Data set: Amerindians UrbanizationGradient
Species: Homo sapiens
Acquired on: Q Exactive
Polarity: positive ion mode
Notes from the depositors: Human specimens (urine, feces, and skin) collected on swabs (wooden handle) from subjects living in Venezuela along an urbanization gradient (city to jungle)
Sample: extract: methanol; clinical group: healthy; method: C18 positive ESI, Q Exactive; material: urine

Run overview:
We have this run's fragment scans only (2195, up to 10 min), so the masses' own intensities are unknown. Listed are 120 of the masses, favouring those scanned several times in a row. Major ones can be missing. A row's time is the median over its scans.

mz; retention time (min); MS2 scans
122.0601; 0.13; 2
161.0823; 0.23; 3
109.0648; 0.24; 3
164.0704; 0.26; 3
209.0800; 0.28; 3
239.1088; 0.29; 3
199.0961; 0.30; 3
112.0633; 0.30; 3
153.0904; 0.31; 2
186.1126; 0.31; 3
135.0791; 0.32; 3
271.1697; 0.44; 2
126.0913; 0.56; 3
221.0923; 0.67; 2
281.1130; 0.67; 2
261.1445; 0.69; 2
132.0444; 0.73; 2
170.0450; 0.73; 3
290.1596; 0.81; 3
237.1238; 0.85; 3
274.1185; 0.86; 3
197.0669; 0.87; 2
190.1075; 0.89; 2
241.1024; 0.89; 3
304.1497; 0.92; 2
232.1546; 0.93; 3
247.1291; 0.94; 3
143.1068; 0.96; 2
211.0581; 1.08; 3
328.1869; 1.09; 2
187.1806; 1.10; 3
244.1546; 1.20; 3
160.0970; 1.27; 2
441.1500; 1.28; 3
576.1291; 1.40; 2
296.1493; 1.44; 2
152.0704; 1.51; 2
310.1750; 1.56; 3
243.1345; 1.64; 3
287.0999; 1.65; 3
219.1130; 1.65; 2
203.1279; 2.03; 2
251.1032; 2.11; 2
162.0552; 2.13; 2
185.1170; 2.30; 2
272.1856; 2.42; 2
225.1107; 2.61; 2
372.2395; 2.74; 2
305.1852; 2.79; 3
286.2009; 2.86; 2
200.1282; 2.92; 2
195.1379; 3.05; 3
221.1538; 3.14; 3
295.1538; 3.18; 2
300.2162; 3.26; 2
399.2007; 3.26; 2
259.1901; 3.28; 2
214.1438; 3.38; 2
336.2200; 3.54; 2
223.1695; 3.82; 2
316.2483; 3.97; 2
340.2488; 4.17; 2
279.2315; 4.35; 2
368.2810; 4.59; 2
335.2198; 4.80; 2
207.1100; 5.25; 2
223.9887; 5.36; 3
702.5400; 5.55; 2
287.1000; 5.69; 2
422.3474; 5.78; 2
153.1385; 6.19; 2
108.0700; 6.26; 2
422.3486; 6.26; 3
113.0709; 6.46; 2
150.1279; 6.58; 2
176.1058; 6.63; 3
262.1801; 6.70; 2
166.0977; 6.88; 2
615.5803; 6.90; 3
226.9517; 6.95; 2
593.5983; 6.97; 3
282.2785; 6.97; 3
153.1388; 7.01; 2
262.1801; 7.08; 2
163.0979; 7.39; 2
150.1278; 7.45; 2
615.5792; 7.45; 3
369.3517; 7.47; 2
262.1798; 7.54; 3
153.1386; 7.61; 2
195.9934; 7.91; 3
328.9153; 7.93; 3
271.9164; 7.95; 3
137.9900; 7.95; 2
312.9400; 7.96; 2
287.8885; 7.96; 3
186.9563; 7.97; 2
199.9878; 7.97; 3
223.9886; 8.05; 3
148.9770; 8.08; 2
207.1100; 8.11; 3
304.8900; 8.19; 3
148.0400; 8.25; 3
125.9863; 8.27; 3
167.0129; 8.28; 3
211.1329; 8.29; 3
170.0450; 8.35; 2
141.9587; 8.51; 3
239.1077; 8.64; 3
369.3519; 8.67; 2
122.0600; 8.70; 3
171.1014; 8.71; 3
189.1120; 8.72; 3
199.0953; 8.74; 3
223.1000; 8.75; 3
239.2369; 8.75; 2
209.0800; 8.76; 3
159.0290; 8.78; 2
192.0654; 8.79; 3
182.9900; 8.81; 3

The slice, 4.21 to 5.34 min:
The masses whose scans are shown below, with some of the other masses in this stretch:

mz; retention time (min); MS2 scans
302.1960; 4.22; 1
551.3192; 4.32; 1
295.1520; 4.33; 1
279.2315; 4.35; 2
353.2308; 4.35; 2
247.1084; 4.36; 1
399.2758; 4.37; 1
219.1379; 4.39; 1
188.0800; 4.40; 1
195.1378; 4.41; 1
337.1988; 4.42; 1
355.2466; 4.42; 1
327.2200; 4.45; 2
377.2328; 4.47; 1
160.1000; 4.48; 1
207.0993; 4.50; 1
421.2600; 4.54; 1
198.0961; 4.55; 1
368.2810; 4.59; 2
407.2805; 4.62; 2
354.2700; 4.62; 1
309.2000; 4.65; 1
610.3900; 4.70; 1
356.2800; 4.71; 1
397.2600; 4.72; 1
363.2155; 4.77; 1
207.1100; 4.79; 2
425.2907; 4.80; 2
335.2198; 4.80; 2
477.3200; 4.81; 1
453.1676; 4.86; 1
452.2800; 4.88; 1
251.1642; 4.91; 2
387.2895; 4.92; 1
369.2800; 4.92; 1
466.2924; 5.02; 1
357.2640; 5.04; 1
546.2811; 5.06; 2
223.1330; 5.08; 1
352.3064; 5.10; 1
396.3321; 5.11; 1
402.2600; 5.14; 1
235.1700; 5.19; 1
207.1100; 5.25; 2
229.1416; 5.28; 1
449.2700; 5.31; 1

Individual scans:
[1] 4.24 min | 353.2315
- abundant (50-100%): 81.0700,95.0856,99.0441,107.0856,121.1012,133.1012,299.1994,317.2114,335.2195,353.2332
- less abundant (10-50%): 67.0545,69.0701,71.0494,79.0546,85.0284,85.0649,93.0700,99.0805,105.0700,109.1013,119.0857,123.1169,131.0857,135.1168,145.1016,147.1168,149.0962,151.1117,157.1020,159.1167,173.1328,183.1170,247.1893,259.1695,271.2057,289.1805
Tentative composition C20H33O5+.
Peak assignments: 67.0545 C5H7+; 69.0701 C5H9+; 71.0494 C4H7O+; 79.0546 C6H7+; 81.0700 C6H9+; 85.0284 C4H5O2+; 85.0649 C5H9O+; 93.0700 C7H9+; 95.0856 C7H11+; 99.0441 C5H7O2+; 99.0805 C6H11O+; 105.0700 C8H9+; 107.0856 C8H11+; 109.1013 C8H13+; 119.0857 C9H11+; 121.1012 C9H13+; 123.1169 C9H15+; 131.0857 C10H11+; 133.1012 C10H13+; 135.1168 C10H15+; 145.1016 C11H13+; 147.1168 C11H15+; 149.0962 C10H13O+; 151.1117 C10H15O+; 157.1020 C12H13+; 159.1167 C12H15+; 173.1328 C13H17+; 183.1170 C14H15+; 247.1893 C13H27O4+; 259.1695 C17H23O2+; 271.2057 C19H27O+; 289.1805 C18H25O3+; 299.1994 C20H27O2+ loss of 3 H2O; 317.2114 C20H29O3+ loss of 2 H2O; 353.2332 C20H33O5+ (precursor)

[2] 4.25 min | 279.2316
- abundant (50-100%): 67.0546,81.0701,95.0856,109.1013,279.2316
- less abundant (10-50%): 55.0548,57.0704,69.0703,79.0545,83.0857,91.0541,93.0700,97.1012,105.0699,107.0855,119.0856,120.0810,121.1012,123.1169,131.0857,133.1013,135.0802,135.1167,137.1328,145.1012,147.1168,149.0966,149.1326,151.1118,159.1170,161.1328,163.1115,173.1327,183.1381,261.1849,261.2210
Formula only (level 4): ion C18H31O2+; adduct uncertain.
Peak assignments: 55.0548 C4H7+; 57.0704 C4H9+; 67.0546 C5H7+; 69.0703 C5H9+; 79.0545 C6H7+; 81.0701 C6H9+; 83.0857 C6H11+; 91.0541 C7H7+; 93.0700 C7H9+; 95.0856 C7H11+; 97.1012 C7H13+; 105.0699 C8H9+; 107.0855 C8H11+; 109.1013 C8H13+; 119.0856 C9H11+; 121.1012 C9H13+; 123.1169 C9H15+; 131.0857 C10H11+; 133.1013 C10H13+; 135.0802 C9H11O+; 135.1167 C10H15+; 137.1328 C10H17+; 145.1012 C11H13+; 147.1168 C11H15+; 149.0966 C10H13O+; 149.1326 C11H17+; 151.1118 C10H15O+; 161.1328 C12H17+; 163.1115 C11H15O+; 183.1381 C11H19O2+ loss of C7H12; 261.2210 C18H29O+ loss of H2O; 279.2316 C18H31O2+ (precursor)

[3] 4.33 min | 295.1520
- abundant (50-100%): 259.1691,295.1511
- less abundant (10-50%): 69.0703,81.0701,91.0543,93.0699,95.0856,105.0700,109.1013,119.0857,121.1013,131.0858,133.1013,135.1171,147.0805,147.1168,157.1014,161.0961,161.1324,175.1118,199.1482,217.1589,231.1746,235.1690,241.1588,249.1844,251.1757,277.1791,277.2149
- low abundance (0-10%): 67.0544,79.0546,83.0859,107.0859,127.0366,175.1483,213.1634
Tentative composition C14H24NaO5+. This ion alone may not settle the call.
Peak assignments: 67.0544 C5H7+; 69.0703 C5H9+; 79.0546 C6H7+; 81.0701 C6H9+; 83.0859 C6H11+; 91.0543 C7H7+; 93.0699 C7H9+; 95.0856 C7H11+; 105.0700 C8H9+; 107.0859 C8H11+; 109.1013 C8H13+; 119.0857 C9H11+; 121.1013 C9H13+; 127.0366 C4H8NaO3+; 131.0858 C10H11+; 133.1013 C10H13+; 135.1171 C10H15+; 147.0805 C10H11O+; 147.1168 C11H15+; 157.1014 C12H13+; 161.0961 C11H13O+; 161.1324 C12H17+; 175.1118 C12H15O+; 175.1483 C13H19+; 295.1511 C14H24NaO5+ (precursor)

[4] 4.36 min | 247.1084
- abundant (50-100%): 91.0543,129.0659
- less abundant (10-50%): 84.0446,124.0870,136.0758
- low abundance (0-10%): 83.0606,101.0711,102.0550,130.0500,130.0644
[M+H]+ of Antineoplaston A10 (C13H14N2O3); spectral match. O=C1CCC(NC(=O)Cc2ccccc2)C(=O)N1. Belongs to Organic acids and derivatives / Carboxylic acids and derivatives.
Peak assignments: 83.0606 C4H7N2+; 84.0446 C4H6NO+; 91.0543 C7H7+ benzyl/tropylium; 101.0711 C4H9N2O+; 129.0659 C5H9N2O2+ (piece *NC1CCC(=O)NC1=O); 136.0758 C8H10NO+ (piece *NC(=O)Cc1ccccc1)

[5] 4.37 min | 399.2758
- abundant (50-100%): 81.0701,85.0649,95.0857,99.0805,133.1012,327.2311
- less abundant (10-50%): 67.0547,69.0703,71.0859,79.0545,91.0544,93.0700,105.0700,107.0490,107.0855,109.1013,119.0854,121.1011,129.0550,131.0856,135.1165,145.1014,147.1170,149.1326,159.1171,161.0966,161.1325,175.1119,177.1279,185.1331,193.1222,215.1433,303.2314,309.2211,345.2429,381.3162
C22H39O6+; most likely C22H38O6 as [M+H]+. No structure assigned.
Peak assignments: 67.0547 C5H7+; 69.0703 C5H9+; 71.0859 C5H11+; 79.0545 C6H7+; 81.0701 C6H9+; 85.0649 C5H9O+; 91.0544 C7H7+; 93.0700 C7H9+; 95.0857 C7H11+; 99.0805 C6H11O+; 105.0700 C8H9+; 107.0490 C7H7O+; 107.0855 C8H11+; 109.1013 C8H13+; 119.0854 C9H11+; 121.1011 C9H13+; 129.0550 C6H9O3+; 131.0856 C10H11+; 133.1012 C10H13+; 135.1165 C10H15+; 145.1014 C11H13+; 147.1170 C11H15+; 149.1326 C11H17+; 159.1171 C12H15+; 161.0966 C11H13O+; 161.1325 C12H17+; 175.1119 C12H15O+; 177.1279 C12H17O+; 185.1331 C14H17+; 193.1222 C12H17O2+; 215.1433 C15H19O+; 303.2314 C20H31O2+; 309.2211 C22H29O+; 327.2311 C22H31O2+; 345.2429 C22H33O3+ loss of 3 H2O

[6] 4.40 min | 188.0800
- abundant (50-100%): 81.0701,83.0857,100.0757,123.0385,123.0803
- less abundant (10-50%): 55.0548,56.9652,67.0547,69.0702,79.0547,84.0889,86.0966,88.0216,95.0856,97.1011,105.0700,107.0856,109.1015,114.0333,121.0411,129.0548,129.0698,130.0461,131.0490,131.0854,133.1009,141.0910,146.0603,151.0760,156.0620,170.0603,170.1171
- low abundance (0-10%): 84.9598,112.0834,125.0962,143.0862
Low-mass fragments fit 133.1009 C10H13+, 129.0548 C6H9O3+, 109.1015 C8H13+, 105.0700 C8H9+, 95.0856 C7H11+, 83.0857 C6H11+, 81.0701 C6H9+, 79.0547 C6H7+, 69.0702 C5H9+, 67.0547 C5H7+, 55.0548 C4H7+. No formula scored well. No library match.

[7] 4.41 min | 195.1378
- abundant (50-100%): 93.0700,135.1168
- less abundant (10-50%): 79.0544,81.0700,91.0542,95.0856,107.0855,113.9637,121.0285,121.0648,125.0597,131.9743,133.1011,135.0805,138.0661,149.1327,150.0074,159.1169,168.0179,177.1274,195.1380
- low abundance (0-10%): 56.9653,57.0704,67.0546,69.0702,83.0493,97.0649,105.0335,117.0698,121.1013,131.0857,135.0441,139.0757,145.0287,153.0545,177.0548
The ion is C12H19O2+.
Peak assignments: 57.0704 C4H9+; 67.0546 C5H7+; 69.0702 C5H9+; 79.0544 C6H7+; 81.0700 C6H9+; 83.0493 C5H7O+; 91.0542 C7H7+; 93.0700 C7H9+; 95.0856 C7H11+; 97.0649 C6H9O+ loss of C6H10O; 105.0335 C7H5O+; 107.0855 C8H11+ loss of C4H8O2; 117.0698 C9H9+; 121.0648 C8H9O+ loss of C4H10O; 121.1013 C9H13+ loss of C3H6O2; 125.0597 C7H9O2+ loss of C5H10; 131.0857 C10H11+; 133.1011 C10H13+ loss of C2H6O2; 135.0805 C9H11O+ loss of C3H8O; 135.1168 C10H15+ loss of C2H4O2; 139.0757 C8H11O2+ loss of C4H8; 149.1327 C11H17+ loss of CH2O2; 159.1169 C12H15+ loss of 2 H2O; 177.1274 C12H17O+ loss of H2O; 195.1380 C12H19O2+ (precursor)

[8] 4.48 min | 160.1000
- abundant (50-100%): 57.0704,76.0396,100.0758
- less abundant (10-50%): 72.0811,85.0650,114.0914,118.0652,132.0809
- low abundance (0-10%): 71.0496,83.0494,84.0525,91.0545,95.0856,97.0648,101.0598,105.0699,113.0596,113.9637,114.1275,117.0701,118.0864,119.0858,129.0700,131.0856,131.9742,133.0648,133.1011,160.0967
Low-mass fragments fit 132.0809 C9H10N+, 131.0856 C10H11+, 129.0700 C10H9+, 119.0858 C9H11+, 118.0652 C8H8N+, 117.0701 C9H9+, 105.0699 C8H9+, 91.0545 C7H7+. No formula scored well. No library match.

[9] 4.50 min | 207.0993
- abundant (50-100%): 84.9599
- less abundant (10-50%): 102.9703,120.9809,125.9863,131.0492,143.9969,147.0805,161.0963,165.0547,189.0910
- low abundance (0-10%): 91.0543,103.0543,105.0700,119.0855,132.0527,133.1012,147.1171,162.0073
The ion is C10H16NaO3+. This ion alone may not settle the call. Some main peaks are unassigned, so the spectrum may be mixed.

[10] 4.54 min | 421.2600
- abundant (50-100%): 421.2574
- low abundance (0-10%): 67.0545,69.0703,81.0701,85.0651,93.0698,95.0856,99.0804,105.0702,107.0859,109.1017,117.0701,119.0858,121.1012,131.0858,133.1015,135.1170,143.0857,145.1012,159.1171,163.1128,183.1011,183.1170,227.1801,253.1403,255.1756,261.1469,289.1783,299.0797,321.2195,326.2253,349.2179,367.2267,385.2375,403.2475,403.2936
Tentative composition C24H37O6+. A better scan would help confirm this.
Peak assignments: 67.0545 C5H7+; 69.0703 C5H9+; 81.0701 C6H9+; 85.0651 C5H9O+; 93.0698 C7H9+; 95.0856 C7H11+; 99.0804 C6H11O+; 105.0702 C8H9+; 107.0859 C8H11+; 109.1017 C8H13+; 117.0701 C9H9+; 119.0858 C9H11+; 121.1012 C9H13+; 131.0858 C10H11+; 133.1015 C10H13+; 135.1170 C10H15+; 143.0857 C11H11+; 145.1012 C11H13+; 159.1171 C12H15+; 163.1128 C11H15O+; 183.1011 C10H15O3+; 183.1170 C14H15+; 227.1801 C17H23+; 255.1756 C18H23O+; 326.2253 C22H30O2+•; 349.2179 C24H29O2+; 367.2267 C24H31O3+ loss of 3 H2O; 385.2375 C24H33O4+ loss of 2 H2O; 403.2475 C24H35O5+ loss of H2O; 421.2574 C24H37O6+ (precursor)
Candidates for C24H36O6 [M+H]+, with the chance of each: 0.14 CC12CCC3C(C)(CCC4(O)CC(O)CCC34CO)C1(O)CCC2C1=CC(=O)OC1; 0.06 CC(CO)C1(C)C(CC(=O)O)CCC2C1CCC1(C)C(C3=CC(=O)OC3)CCC21O; 0.80 other

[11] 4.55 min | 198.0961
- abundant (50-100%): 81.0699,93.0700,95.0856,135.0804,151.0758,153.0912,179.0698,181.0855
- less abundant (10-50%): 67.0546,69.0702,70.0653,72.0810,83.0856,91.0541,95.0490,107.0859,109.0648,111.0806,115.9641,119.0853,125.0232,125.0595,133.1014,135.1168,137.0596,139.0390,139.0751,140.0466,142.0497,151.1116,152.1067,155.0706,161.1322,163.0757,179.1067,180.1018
Low-mass fragments fit 135.1168 C10H15+, 133.1014 C10H13+, 119.0853 C9H11+, 111.0806 C7H11O+, 107.0859 C8H11+, 95.0856 C7H11+, 93.0700 C7H9+, 91.0541 C7H7+, 83.0856 C6H11+, 81.0699 C6H9+, 72.0810 C4H10N+, 70.0653 C4H8N+, 69.0702 C5H9+, 67.0546 C5H7+. No formula scored well. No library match.

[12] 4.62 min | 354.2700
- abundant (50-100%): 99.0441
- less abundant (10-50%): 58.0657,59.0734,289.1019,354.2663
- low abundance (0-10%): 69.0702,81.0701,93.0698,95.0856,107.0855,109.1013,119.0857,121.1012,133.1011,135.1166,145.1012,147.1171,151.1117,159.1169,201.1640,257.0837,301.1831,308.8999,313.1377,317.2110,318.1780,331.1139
Low-mass fragments fit 145.1012 C11H13+, 135.1166 C10H15+, 133.1011 C10H13+, 121.1012 C9H13+, 109.1013 C8H13+, 107.0855 C8H11+, 95.0856 C7H11+, 93.0698 C7H9+, 81.0701 C6H9+, 58.0657 C3H8N+. No formula scored well. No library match.

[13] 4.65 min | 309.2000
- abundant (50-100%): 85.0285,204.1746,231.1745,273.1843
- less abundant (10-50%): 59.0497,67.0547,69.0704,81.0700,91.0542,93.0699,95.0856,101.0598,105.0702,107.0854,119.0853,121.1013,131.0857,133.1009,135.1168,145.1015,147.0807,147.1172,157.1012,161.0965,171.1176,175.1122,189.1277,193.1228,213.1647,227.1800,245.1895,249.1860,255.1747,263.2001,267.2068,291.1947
Low-mass fragments fit 147.1172 C11H15+, 145.1015 C11H13+, 135.1168 C10H15+, 133.1009 C10H13+, 131.0857 C10H11+, 121.1013 C9H13+, 119.0853 C9H11+, 107.0854 C8H11+, 105.0702 C8H9+, 95.0856 C7H11+, 93.0699 C7H9+, 91.0542 C7H7+, 85.0285 C4H5O2+, 81.0700 C6H9+, 69.0704 C5H9+, 67.0547 C5H7+, 59.0497 C3H7O+. No formula scored well. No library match.

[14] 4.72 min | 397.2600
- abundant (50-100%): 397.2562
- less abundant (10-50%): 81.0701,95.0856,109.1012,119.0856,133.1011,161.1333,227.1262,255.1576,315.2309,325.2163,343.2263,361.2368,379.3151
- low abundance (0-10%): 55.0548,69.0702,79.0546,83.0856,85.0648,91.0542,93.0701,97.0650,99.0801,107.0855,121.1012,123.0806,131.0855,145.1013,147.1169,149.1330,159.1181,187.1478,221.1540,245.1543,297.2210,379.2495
Tentative composition C22H37O6+. This ion alone may not settle the call.
Peak assignments: 55.0548 C4H7+; 69.0702 C5H9+; 79.0546 C6H7+; 81.0701 C6H9+; 83.0856 C6H11+; 85.0648 C5H9O+; 91.0542 C7H7+; 93.0701 C7H9+; 95.0856 C7H11+; 97.0650 C6H9O+; 99.0801 C6H11O+; 107.0855 C8H11+; 109.1012 C8H13+; 119.0856 C9H11+; 121.1012 C9H13+; 123.0806 C8H11O+; 131.0855 C10H11+; 133.1011 C10H13+; 145.1013 C11H13+; 147.1169 C11H15+; 149.1330 C11H17+; 161.1333 C12H17+; 187.1478 C14H19+; 221.1540 C14H21O2+; 297.2210 C21H29O+; 315.2309 C21H31O2+; 325.2163 C22H29O2+; 343.2263 C22H31O3+ loss of 3 H2O; 361.2368 C22H33O4+ loss of 2 H2O; 379.2495 C22H35O5+ loss of H2O; 397.2562 C22H37O6+ (precursor)

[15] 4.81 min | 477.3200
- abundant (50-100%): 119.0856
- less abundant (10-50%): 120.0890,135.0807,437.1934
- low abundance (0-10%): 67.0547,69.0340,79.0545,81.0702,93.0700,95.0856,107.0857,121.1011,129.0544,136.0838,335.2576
Tentative composition C28H45O6+. This ion alone may not settle the call.
Peak assignments: 69.0340 C4H5O+; 81.0702 C6H9+; 107.0857 C8H11+; 119.0856 C9H11+; 135.0807 C9H11O+; 335.2576 C21H35O3+

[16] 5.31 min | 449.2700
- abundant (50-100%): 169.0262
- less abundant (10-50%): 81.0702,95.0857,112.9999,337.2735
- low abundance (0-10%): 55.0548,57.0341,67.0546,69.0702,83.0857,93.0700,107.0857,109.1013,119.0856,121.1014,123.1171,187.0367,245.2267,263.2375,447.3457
Low-mass fragments fit 119.0856 C9H11+, 109.1013 C8H13+, 107.0857 C8H11+, 95.0857 C7H11+, 93.0700 C7H9+, 81.0702 C6H9+, 69.0702 C5H9+, 67.0546 C5H7+. No formula scored well. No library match.

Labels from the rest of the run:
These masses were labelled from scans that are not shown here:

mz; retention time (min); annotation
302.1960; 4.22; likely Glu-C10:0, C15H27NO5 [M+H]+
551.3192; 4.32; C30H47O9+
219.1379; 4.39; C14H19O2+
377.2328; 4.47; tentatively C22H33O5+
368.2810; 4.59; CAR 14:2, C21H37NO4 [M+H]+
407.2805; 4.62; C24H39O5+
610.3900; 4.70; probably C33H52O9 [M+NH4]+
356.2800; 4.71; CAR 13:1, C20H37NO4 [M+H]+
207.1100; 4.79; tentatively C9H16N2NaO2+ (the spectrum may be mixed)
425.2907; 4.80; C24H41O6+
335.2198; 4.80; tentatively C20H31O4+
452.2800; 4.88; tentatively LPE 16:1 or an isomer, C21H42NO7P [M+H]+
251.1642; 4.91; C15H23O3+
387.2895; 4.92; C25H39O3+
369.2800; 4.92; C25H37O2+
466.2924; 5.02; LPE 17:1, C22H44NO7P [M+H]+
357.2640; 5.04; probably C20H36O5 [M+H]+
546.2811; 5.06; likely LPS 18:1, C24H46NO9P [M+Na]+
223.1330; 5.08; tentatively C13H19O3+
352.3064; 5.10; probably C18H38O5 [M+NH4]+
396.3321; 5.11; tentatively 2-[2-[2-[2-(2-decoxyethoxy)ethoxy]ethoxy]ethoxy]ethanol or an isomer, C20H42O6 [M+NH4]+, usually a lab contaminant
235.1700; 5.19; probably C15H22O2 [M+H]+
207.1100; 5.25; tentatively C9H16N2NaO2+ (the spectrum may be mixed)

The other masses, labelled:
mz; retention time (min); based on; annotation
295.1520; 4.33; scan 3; tentatively C14H24NaO5+
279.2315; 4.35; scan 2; C18H31O2+
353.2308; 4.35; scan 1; tentatively C20H33O5+
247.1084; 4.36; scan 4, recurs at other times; putatively Antineoplaston A10, C13H14N2O3 [M+H]+ (perhaps background, or a peak's tail)
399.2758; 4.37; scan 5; probably C22H38O6 [M+H]+
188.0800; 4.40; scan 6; unlabelled
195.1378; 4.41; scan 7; C12H19O2+
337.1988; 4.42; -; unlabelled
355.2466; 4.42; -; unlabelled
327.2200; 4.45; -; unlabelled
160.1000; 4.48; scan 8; unlabelled
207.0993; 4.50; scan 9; probably C10H16NaO3+ (the spectrum may be mixed)
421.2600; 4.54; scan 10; tentatively C24H37O6+
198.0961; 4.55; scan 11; unlabelled
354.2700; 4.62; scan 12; unlabelled
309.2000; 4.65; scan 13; unlabelled
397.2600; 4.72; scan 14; tentatively C22H37O6+
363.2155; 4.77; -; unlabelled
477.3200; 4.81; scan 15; tentatively C28H45O6+
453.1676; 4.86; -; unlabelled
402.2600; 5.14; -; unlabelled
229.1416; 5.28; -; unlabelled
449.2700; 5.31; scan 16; unlabelled